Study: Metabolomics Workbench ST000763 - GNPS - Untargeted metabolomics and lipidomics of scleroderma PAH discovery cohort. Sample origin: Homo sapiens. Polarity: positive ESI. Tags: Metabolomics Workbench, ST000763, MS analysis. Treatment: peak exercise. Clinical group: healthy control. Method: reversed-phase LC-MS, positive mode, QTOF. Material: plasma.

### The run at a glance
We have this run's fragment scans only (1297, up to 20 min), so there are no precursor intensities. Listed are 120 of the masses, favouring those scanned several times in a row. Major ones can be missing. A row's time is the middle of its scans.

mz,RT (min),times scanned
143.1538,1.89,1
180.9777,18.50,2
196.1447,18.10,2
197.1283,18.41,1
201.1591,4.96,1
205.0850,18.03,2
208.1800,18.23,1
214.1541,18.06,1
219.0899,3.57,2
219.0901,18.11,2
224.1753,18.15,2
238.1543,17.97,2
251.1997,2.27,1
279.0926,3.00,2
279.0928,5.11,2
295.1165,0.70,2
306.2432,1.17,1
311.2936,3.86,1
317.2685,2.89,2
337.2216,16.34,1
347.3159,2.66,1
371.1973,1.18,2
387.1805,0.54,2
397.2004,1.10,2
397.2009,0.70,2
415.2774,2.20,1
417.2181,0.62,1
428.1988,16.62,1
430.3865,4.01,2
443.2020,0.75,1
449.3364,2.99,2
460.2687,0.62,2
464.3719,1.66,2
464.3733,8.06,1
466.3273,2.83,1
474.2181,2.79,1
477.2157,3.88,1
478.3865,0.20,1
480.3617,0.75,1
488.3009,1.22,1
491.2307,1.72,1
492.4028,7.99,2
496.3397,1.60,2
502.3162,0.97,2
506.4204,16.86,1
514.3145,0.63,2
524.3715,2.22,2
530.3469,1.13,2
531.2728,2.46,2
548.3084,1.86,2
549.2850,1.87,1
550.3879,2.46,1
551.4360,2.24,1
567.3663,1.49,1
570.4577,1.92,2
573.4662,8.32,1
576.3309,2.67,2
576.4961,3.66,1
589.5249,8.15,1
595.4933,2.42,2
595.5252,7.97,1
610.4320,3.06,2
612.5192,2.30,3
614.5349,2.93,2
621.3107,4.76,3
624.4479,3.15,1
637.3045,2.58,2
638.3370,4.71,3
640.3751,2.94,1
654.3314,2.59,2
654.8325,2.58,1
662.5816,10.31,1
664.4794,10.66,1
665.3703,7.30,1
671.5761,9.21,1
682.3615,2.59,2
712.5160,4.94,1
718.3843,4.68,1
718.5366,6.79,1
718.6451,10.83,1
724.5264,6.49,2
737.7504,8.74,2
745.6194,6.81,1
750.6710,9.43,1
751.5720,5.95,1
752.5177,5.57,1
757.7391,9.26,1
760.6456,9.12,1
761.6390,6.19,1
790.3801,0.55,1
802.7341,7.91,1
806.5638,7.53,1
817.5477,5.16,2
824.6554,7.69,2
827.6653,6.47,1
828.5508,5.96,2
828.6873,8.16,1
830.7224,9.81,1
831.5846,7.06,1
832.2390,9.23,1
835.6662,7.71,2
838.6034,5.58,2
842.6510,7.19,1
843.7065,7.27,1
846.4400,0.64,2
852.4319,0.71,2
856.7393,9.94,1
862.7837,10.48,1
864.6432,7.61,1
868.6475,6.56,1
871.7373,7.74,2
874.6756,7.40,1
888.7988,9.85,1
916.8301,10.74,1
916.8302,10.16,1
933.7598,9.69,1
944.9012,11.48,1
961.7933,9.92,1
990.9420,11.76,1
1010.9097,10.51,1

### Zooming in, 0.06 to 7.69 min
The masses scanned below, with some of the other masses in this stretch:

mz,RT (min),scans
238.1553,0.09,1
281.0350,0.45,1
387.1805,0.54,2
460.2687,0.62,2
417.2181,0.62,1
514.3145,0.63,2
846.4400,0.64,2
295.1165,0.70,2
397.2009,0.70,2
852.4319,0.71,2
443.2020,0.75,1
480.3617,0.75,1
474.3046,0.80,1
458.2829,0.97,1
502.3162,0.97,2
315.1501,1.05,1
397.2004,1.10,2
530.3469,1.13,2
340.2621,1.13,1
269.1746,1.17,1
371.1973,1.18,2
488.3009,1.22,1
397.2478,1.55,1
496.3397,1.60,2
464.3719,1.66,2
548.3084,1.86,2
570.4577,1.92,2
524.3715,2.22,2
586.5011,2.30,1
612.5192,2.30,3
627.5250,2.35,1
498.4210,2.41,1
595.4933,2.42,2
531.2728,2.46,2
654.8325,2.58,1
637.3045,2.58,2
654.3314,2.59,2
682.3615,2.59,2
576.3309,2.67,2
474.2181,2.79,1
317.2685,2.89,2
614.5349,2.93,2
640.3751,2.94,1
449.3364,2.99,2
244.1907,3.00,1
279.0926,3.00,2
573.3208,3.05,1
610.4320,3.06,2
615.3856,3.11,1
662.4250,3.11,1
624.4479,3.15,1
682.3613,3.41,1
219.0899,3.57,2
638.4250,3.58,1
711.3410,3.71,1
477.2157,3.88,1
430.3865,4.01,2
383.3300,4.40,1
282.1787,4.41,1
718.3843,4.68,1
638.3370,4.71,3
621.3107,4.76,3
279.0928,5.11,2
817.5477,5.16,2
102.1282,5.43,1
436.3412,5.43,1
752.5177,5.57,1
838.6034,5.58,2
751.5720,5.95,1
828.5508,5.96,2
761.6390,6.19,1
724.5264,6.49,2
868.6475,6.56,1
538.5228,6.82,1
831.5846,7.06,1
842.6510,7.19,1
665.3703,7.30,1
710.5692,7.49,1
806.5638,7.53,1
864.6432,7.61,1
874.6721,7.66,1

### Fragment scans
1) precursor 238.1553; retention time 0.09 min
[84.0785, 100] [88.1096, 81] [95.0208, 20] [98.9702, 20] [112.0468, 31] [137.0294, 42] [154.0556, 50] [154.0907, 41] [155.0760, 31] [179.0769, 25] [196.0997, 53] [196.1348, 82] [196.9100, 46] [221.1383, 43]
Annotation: Ion formula probably C12H20N3O2+. Another ion of the same compound would help confirm this.

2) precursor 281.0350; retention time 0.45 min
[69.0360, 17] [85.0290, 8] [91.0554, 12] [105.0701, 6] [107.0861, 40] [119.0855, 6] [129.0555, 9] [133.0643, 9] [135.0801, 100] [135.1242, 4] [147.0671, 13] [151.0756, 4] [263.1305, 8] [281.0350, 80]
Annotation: Fragments with one fitting formula: 129.0555 C6H9O3+, 85.0290 C4H5O2+. Formula candidates: C8H14N2O5PS+ 0.08. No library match.

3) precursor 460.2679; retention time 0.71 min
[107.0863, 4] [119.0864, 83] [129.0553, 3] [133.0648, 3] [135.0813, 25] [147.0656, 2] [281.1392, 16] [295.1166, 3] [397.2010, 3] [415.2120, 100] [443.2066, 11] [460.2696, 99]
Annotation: Ion formula probably C26H38NO6+.
Assigned peaks: 460.2696 precursor; 415.2120 C24H31O6+ loss of C2H7N; 281.1392 C15H21O5+ loss of C11H17NO; 135.0813 C9H11O+; 119.0864 C9H11+

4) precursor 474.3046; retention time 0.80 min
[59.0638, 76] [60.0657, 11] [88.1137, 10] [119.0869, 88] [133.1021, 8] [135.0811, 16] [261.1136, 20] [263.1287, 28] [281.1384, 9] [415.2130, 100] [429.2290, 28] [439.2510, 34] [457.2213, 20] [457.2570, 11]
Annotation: Ion formula probably C22H45NNaO8+. Another ion of the same compound would help confirm this.

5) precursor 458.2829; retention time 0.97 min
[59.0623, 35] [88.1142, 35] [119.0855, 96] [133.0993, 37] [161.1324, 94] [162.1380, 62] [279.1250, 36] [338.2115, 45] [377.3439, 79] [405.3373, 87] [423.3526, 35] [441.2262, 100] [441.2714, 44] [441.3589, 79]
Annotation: Fragments with one fitting formula: 161.1324 C12H17+, 119.0855 C9H11+. Formula: undetermined. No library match.

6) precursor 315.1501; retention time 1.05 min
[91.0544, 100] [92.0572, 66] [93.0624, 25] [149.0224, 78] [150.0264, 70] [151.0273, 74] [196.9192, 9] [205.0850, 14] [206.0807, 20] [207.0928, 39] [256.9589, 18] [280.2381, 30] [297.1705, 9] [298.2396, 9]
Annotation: Ion formula probably C19H21O4+. What was isolated is the M+2 isotope of that ion.

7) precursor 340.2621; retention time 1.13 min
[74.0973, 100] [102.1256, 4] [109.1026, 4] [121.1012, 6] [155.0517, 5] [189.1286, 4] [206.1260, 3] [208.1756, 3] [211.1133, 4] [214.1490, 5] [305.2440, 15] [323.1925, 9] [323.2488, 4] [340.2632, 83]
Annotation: Fragments with one fitting formula: 121.1012 C9H13+, 74.0973 C4H12N+. Formula candidates: C23H34NO+ 0.35. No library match.

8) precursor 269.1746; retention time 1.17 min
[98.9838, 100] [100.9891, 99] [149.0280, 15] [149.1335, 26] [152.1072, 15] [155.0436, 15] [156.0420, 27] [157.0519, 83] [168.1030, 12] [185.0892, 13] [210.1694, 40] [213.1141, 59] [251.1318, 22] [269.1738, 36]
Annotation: Fragments with one fitting formula: 149.1335 C11H17+. Formula: undetermined. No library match.

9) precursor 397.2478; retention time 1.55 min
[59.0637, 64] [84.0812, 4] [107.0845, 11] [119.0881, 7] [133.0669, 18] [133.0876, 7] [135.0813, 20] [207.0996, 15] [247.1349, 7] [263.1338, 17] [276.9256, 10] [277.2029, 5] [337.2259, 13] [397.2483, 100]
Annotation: Fragments with one fitting formula: 135.0813 C9H11O+, 84.0812 C5H10N+. Formula: undetermined. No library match.

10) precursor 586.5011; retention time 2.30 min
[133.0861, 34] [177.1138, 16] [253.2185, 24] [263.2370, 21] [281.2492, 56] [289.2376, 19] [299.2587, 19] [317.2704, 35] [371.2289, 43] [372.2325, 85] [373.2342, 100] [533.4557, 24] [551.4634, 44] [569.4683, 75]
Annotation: Ion formula C34H68NO6+; adduct and structure open. A better scan would help confirm this.

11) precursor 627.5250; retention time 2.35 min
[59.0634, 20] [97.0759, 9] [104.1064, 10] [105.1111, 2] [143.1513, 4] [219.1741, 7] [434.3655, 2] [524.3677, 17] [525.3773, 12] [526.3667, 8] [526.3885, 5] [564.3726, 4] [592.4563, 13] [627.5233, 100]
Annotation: Fragments with one fitting formula: 104.1064 C5H14NO+, 97.0759 C5H9N2+. Formula: undetermined. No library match.

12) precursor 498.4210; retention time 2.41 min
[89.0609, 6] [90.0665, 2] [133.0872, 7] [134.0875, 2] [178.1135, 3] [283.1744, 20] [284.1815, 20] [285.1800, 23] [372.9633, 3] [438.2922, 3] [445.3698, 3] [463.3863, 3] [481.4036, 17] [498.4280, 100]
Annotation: Losses from the precursor: H2O + NH3 to 463.3863. Formula: undetermined. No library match.

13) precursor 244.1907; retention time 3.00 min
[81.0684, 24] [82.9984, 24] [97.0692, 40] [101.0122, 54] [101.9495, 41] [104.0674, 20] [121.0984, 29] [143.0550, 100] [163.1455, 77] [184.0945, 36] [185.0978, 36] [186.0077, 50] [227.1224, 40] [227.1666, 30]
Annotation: Formula: undetermined. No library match.

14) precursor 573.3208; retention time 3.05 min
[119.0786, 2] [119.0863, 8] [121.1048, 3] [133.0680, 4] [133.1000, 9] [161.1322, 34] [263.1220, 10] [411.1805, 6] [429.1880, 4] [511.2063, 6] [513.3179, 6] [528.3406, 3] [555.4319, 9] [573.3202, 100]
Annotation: Fragments with one fitting formula: 161.1322 C12H17+, 119.0863 C9H11+. Formula: undetermined. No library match.

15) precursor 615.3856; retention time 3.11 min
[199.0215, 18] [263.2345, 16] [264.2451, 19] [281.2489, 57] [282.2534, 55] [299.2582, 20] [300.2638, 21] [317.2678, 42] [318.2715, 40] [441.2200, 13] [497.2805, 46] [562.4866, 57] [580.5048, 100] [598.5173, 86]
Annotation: Ion formula C34H56NaO8+; adduct and structure open. Another ion of the same compound would help confirm this.

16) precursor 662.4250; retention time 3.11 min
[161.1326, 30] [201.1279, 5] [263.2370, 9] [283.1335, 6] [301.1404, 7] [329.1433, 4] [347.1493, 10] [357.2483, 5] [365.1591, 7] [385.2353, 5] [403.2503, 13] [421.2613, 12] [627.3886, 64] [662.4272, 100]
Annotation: Ion formula probably C37H60NO9+.
Assigned peaks: 662.4272 precursor; 627.3886 C37H55O8+ loss of H2O + NH3; 421.2613 C24H37O6+; 403.2503 C24H35O5+; 365.1591 C19H25O7+; 347.1493 C19H23O6+; 283.1335 C18H19O3+; 263.2370 C18H31O+; 201.1279 C14H17O+; 161.1326 C12H17+

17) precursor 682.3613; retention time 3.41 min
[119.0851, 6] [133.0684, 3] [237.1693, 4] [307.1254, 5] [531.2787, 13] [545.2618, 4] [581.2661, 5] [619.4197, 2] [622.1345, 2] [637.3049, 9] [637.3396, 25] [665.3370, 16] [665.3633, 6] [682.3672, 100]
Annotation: Losses from the precursor: NH3 to 665.3370, CH3NO to 637.3396, C2H7N to 637.3049. Fragments with one fitting formula: 119.0851 C9H11+. Formula candidates: C42H49N3NaO4+ 0.16. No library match.

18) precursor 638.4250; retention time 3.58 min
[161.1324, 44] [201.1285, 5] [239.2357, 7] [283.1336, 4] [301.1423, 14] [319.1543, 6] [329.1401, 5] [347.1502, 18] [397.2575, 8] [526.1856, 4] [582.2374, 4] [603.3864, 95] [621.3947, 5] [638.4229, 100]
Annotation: Fragments with one fitting formula: 161.1324 C12H17+. Formula: undetermined. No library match.

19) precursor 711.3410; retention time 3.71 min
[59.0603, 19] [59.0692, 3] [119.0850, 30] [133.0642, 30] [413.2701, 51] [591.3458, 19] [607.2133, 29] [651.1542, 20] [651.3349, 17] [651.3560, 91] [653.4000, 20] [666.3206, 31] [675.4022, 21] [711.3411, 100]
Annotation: Losses from the precursor: CH3NO to 666.3206. Fragments with one fitting formula: 119.0850 C9H11+, 59.0603 C2H7N2+. Formula: undetermined. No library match.

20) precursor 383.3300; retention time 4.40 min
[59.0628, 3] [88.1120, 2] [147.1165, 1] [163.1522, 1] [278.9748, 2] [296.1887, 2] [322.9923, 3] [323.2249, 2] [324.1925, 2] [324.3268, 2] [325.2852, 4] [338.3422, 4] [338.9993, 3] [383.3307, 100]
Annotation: Fragments with one fitting formula: 147.1165 C11H15+, 88.1120 C5H14N+. Formula: undetermined. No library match.

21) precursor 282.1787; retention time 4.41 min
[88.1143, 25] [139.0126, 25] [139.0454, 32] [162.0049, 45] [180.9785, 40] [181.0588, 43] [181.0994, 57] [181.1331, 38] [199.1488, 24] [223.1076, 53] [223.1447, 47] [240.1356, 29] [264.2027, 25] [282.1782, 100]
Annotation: Formula: undetermined. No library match.

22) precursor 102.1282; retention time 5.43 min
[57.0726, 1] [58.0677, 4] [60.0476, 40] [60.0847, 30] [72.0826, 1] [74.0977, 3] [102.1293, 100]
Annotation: Ion formula probably C6H16N+.

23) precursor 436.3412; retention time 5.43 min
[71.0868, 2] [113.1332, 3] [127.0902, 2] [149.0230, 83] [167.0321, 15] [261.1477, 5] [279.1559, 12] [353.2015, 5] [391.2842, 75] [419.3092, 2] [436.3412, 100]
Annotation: Ion formula probably C26H46NO4+. The call may need more than this one scan.
Assigned peaks: 436.3412 precursor; 391.2842 C24H39O4+ loss of C2H7N; 149.0230 C8H5O3+; 113.1332 C8H17+

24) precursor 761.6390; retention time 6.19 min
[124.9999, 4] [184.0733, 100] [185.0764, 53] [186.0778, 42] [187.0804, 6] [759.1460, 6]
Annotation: Probably SM 38:1;O2, C43H87N2O6P, as [M+H]+. What was isolated is the M+2 isotope of that ion.

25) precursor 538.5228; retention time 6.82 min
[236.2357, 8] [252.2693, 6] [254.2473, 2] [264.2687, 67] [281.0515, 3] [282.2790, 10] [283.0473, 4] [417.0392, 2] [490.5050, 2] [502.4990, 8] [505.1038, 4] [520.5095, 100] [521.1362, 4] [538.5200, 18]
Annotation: Tentatively the lipid Cer 34:1;O2 (C34H67NO3, [M+H]+).
Assigned peaks: 538.5200 precursor; 520.5095 C34H66NO2+ loss of H2O; 502.4990 C34H64NO+ loss of 2 H2O; 282.2790 C18H36NO+; 264.2687 C18H34N+; 252.2693 C17H34N+

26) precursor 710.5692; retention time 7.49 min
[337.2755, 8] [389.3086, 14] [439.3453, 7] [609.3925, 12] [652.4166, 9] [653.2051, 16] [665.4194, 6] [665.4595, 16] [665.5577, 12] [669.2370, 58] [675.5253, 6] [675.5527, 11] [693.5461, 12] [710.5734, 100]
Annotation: Ion formula probably C45H76NO5+.

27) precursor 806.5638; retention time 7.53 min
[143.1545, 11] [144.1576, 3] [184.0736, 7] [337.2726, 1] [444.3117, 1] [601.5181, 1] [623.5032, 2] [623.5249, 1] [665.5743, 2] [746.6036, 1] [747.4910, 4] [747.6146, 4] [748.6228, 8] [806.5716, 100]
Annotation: Losses from the precursor: C3H9N to 747.4910. Fragments with one fitting formula: 143.1545 C8H19N2+. Formula: undetermined. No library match.

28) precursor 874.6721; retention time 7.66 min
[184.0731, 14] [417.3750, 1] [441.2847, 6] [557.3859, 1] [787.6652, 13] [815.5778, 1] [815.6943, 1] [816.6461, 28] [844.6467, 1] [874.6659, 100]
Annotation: Ion formula probably C52H93NO7P+.

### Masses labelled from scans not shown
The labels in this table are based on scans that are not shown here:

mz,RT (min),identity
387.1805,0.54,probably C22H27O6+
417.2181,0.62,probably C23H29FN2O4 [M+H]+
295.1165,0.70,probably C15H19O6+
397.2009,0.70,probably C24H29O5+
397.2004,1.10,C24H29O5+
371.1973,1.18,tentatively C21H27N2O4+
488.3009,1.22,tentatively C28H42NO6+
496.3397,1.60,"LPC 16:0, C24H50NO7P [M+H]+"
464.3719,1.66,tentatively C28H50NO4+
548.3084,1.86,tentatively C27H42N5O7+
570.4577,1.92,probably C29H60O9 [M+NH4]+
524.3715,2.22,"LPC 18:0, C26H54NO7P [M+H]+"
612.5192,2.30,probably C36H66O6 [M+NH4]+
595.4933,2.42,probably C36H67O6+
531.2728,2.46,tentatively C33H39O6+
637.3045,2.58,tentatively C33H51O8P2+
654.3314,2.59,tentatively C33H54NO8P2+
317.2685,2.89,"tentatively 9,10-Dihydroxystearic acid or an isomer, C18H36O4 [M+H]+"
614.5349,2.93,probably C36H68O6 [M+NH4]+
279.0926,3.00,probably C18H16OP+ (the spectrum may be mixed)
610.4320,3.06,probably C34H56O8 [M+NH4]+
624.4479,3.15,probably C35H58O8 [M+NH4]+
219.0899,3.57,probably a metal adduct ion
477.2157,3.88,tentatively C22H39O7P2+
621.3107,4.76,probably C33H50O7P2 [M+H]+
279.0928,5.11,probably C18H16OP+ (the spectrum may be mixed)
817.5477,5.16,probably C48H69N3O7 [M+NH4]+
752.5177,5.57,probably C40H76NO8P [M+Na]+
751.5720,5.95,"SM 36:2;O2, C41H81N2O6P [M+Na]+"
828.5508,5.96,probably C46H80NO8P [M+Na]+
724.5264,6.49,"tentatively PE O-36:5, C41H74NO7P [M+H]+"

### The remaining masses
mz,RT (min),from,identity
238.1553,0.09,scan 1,tentatively C12H20N3O2+
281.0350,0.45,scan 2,no label
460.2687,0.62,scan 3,tentatively C26H38NO6+
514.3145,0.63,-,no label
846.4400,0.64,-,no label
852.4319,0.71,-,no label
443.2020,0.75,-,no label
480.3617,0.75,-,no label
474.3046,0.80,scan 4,tentatively C22H45NNaO8+
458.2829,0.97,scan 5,no label
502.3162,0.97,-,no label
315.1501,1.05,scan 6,perhaps an isotope peak of C19H21O4+
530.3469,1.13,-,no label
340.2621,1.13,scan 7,no label
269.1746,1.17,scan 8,no label
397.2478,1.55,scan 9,no label
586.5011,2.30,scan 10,probably C34H68NO6+
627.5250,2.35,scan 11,no label
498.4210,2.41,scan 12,no label
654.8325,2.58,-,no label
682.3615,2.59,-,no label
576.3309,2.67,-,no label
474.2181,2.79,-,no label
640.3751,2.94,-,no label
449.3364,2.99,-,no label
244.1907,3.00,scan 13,no label
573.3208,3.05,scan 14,no label
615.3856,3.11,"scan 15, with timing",probably [M+Na]+ of the molecule that gives 610.4320 (C34H56O8)
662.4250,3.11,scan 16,tentatively C37H60NO9+
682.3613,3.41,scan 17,no label
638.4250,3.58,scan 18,no label
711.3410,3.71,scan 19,no label
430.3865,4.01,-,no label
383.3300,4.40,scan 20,no label
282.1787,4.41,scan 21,no label
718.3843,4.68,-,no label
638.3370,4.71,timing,probably [M+NH4]+ of the molecule that gives 621.3107 (C33H50O7P2)
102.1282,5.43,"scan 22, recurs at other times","tentatively C6H16N+ (perhaps background, or a peak's tail)"
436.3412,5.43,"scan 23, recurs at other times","tentatively C26H46NO4+ (perhaps background, or a peak's tail)"
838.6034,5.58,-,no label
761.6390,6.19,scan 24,perhaps an isotope peak of C43H88N2O6P+
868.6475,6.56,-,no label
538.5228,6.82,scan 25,"tentatively Cer 34:1;O2, C34H67NO3 [M+H]+"
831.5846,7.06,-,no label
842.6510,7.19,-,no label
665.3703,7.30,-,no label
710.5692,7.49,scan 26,tentatively C45H76NO5+
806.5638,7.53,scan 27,no label
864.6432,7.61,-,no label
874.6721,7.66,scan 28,tentatively C52H93NO7P+

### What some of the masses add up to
- At 3.06 min, 2 masses probably come from one molecule, C34H56O8: 610.4320 [M+NH4]+ and 615.3856 [M+Na]+.
- At 4.76 min, 2 masses probably come from one molecule, C33H50O7P2: 621.3107 [M+H]+ and 638.3370 [M+NH4]+.